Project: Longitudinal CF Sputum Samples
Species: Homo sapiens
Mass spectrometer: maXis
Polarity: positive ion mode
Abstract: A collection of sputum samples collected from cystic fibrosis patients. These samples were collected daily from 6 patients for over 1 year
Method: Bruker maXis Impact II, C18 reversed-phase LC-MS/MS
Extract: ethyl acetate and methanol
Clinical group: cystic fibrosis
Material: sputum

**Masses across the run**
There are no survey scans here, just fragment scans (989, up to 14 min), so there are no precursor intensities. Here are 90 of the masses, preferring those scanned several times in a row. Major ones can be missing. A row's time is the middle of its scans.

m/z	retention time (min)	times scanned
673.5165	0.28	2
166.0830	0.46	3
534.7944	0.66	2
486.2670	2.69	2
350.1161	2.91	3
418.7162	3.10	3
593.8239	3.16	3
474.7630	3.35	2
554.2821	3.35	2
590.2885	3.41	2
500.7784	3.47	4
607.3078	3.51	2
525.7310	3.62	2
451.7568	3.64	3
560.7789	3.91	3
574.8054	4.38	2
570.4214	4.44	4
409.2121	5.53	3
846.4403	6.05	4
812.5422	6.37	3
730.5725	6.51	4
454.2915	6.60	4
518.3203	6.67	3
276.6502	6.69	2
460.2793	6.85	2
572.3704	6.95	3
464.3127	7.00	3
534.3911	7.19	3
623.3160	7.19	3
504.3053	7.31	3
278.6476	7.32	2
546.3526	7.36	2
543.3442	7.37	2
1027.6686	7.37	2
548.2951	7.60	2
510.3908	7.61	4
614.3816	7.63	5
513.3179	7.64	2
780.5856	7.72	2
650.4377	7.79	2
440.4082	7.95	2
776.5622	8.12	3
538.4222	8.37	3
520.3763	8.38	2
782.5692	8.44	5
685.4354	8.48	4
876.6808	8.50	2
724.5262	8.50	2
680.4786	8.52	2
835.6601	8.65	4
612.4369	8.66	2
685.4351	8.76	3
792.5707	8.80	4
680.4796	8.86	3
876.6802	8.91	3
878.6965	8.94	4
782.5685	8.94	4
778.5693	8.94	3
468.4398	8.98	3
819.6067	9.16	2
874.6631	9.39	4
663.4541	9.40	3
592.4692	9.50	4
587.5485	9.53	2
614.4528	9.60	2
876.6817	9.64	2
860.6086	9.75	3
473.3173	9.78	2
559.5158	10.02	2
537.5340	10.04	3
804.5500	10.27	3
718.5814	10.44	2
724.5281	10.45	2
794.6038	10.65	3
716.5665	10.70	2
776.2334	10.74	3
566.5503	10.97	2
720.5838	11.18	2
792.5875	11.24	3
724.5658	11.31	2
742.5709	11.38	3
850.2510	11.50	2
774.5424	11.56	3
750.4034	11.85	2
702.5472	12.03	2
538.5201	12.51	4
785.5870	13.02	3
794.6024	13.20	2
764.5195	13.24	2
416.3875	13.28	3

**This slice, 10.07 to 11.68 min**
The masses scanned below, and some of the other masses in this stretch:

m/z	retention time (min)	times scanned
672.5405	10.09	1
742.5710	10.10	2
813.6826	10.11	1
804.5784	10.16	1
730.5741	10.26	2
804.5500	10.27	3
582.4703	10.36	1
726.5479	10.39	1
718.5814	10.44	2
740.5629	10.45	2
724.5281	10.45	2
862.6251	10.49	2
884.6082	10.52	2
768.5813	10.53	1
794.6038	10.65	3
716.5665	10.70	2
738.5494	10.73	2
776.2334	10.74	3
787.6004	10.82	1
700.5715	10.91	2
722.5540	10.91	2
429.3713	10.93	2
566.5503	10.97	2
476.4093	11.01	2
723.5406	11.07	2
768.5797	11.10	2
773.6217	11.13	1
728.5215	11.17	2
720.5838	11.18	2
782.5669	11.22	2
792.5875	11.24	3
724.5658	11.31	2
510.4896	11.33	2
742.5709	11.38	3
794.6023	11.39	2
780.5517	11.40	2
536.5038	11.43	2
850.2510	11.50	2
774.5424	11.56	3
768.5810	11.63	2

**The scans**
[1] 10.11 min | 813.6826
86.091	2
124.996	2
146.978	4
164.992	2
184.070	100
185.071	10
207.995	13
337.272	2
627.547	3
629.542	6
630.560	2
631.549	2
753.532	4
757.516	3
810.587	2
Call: Composition C47H94N2O6P+; not identified further.

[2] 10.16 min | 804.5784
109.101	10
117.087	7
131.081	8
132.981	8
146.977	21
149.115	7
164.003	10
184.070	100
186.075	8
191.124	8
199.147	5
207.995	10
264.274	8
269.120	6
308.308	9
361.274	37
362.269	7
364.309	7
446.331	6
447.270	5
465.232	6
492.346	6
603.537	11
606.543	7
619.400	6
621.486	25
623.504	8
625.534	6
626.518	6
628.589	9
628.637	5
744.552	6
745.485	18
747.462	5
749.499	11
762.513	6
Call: Low-mass fragments fit 131.081 C5H11N2O2+, 109.101 C8H13+.

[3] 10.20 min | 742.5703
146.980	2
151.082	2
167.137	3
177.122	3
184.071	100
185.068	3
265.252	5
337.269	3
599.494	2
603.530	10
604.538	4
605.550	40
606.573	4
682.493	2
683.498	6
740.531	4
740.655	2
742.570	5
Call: Best ion formula, uncertain: C42H81NO7P+. This scan alone may not settle the call.

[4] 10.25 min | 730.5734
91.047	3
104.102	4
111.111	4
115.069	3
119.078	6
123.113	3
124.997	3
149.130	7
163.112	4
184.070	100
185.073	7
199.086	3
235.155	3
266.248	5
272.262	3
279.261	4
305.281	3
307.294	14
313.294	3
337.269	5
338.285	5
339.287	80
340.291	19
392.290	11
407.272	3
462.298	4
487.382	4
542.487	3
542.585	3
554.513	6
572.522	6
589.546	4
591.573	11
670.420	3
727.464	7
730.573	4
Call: Composition C41H81NO7P+; not identified further. This scan alone may not settle the call.

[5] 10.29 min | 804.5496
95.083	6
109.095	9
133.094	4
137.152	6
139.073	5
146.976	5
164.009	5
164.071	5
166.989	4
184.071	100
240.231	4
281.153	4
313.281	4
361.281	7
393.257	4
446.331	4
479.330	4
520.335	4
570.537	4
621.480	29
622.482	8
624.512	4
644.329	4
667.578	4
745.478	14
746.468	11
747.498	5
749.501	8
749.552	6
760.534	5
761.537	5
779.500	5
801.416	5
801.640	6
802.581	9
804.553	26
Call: Best ion formula, uncertain: C46H79NO8P+.

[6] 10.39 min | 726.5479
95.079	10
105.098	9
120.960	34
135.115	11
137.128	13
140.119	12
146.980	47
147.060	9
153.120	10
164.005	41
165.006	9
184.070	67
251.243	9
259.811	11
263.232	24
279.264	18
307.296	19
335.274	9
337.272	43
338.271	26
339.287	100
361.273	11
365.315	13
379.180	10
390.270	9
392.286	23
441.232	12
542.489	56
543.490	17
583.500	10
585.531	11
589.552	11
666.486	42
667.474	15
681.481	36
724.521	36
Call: Mass differences fit C3H9N to 667.474, C2H8NO4P to 585.531.

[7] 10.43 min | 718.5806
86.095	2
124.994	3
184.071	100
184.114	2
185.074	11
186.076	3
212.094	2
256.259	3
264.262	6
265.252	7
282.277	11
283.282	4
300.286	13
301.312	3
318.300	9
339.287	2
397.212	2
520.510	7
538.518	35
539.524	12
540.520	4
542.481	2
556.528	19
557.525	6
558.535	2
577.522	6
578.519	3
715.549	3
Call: Mass differences fit C6H10O5 to 556.528, C6H12O6 to 538.518.

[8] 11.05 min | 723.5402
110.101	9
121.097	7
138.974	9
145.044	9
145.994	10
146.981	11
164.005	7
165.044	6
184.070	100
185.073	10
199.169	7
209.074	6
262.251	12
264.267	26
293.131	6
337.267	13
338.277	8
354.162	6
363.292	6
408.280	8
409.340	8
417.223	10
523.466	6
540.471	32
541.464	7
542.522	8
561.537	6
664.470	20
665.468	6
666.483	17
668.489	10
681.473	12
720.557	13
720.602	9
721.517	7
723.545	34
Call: Best ion formula, uncertain: C39H77N2NaO6P+.

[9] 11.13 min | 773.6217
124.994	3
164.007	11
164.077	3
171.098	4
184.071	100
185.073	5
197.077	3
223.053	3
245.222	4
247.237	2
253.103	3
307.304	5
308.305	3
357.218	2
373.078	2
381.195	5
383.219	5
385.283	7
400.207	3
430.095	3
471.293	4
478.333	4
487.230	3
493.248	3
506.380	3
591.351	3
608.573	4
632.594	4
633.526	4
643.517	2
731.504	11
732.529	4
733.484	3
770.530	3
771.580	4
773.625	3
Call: Best ion formula, uncertain: C44H87NO7P+. The selected precursor is its M+1 isotope peak.

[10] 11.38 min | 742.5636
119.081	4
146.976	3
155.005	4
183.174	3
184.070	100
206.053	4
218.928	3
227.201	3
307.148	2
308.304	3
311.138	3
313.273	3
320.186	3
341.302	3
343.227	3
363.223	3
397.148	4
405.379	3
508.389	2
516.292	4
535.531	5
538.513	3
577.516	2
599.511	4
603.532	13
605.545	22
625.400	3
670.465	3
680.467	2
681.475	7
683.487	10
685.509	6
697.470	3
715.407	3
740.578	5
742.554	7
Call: Best ion formula, uncertain: C42H79NO7P+. The selected precursor is its M+2 isotope peak.

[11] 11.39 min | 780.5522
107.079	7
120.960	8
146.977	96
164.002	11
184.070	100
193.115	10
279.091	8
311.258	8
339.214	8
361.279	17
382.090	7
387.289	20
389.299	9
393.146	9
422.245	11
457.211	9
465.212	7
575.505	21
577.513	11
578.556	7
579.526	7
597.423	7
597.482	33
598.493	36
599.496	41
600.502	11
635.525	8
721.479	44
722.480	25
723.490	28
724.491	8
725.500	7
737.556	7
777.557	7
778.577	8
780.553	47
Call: Best ion formula, uncertain: C42H80NNaO8P+. This scan alone may not settle the call.
Peaks:
- 311.258 C19H35O3+
- 387.289 C25H39O3+
- 575.505 C40H65NO+•
- 577.513 C35H70NaO4+
- 597.423 C32H63NaO6P+
- 721.479 C39H71NaO8P+
- 723.490 C39H73NaO8P+
- 780.553 C42H80NNaO8P+ precursor

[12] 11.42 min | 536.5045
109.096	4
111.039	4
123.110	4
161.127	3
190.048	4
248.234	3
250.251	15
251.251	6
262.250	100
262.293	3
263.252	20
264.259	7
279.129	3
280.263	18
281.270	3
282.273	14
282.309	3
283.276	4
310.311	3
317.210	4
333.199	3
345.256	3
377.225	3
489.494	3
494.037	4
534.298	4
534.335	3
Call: Composition C34H66NO3+; not identified further. This scan alone may not settle the call. Much of the strong signal is not assigned to this ion.

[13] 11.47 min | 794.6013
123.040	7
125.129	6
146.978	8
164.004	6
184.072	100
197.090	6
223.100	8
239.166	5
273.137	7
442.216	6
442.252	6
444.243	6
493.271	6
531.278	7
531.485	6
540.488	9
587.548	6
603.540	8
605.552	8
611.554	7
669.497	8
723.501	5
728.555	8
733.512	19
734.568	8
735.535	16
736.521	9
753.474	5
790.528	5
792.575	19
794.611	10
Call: A weak lead: PC O-38:5, C46H84NO7P, [M+H]+.
Peaks:
- 587.548 C36H76O3P+
- 728.555 C41H79NO7P+
- 794.611 C46H85NO7P+ precursor

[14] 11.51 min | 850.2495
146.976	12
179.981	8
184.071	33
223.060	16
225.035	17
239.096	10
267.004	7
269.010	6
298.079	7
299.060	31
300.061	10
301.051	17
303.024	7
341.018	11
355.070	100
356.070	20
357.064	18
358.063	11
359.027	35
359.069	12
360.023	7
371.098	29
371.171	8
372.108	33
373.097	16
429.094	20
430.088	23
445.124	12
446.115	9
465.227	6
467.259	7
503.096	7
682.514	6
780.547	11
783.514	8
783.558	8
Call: Reads as siloxane background ion. This scan alone may not settle the call.

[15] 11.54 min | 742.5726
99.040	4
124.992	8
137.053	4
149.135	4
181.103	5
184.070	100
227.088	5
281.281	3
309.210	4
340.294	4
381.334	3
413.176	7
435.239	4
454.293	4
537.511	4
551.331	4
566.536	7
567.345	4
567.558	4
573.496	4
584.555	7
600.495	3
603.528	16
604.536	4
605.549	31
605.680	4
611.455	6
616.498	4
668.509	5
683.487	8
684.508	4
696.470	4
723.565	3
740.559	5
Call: Best ion formula, uncertain: C42H81NO7P+.

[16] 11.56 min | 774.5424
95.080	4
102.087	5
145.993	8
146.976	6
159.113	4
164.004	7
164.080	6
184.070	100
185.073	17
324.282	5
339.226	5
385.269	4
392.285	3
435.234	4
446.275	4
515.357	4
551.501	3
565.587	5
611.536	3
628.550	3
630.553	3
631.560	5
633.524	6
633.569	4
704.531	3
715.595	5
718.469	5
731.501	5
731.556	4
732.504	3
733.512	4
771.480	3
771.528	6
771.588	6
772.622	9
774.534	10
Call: Best ion formula, uncertain: C45H77NO7P+.

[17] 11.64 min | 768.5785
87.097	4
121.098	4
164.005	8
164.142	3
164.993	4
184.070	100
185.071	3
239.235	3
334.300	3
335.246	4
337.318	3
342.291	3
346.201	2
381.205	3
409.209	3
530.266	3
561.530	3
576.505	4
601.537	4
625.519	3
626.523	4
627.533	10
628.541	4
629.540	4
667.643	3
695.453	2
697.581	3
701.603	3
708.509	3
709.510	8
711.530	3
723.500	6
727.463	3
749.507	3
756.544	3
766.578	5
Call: Best ion formula, uncertain: C44H81NO7P+. The selected precursor is its M+2 isotope peak.

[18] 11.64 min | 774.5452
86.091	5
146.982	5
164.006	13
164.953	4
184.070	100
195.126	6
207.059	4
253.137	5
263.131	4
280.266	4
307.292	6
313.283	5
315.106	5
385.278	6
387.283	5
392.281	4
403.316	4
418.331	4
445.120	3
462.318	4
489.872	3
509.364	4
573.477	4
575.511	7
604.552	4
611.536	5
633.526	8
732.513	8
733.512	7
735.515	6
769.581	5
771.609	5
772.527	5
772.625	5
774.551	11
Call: Best ion formula, uncertain: C45H77NO7P+. This scan alone may not settle the call.

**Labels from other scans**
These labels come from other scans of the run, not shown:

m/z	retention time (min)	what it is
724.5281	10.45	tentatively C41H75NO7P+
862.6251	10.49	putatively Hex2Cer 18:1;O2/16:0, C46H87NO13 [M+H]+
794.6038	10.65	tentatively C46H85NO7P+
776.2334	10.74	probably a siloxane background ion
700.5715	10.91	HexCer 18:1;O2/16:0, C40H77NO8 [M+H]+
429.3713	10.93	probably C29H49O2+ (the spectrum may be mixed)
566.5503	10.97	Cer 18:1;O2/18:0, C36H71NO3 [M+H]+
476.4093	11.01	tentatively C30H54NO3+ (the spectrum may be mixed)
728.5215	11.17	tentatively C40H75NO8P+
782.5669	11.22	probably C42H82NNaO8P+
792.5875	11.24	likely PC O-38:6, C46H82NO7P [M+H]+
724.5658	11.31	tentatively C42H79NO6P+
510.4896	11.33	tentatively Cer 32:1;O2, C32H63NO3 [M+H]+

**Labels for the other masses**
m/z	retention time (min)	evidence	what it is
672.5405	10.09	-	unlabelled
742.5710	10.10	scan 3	tentatively C42H81NO7P+
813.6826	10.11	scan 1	probably C47H94N2O6P+
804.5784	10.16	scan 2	unlabelled
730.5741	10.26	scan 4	probably C41H81NO7P+
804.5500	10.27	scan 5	tentatively C46H79NO8P+
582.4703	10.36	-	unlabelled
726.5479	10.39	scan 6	unlabelled
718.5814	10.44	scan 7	unlabelled
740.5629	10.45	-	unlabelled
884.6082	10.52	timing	probably [M+Na]+ of the molecule that gives 862.6251 (putatively Hex2Cer 18:1;O2/16:0)
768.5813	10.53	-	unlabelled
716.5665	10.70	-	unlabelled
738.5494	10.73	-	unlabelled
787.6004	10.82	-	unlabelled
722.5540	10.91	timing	probably [M+Na]+ of the molecule that gives 700.5715 (HexCer 18:1;O2/16:0)
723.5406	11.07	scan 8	tentatively C39H77N2NaO6P+
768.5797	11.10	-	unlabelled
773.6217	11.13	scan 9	perhaps an isotope peak of C44H87NO7P+
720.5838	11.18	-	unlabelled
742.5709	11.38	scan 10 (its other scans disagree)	perhaps an isotope peak of C42H79NO7P+
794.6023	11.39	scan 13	tentatively PC O-38:5, C46H84NO7P [M+H]+
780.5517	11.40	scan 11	tentatively C42H80NNaO8P+
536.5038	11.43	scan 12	probably C34H66NO3+ (the spectrum may be mixed)
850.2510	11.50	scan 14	probably a siloxane background ion
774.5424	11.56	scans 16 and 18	tentatively C45H77NO7P+
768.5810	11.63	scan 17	perhaps an isotope peak of C44H81NO7P+

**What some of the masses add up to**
- At 10.49 min, 2 masses probably come from one molecule, putatively Hex2Cer 18:1;O2/16:0 (C46H87NO13): 862.6251 [M+H]+ and 884.6082 [M+Na]+.
- At 10.91 min, 2 masses probably come from one molecule, HexCer 18:1;O2/16:0 (C40H77NO8): 700.5715 [M+H]+ and 722.5540 [M+Na]+.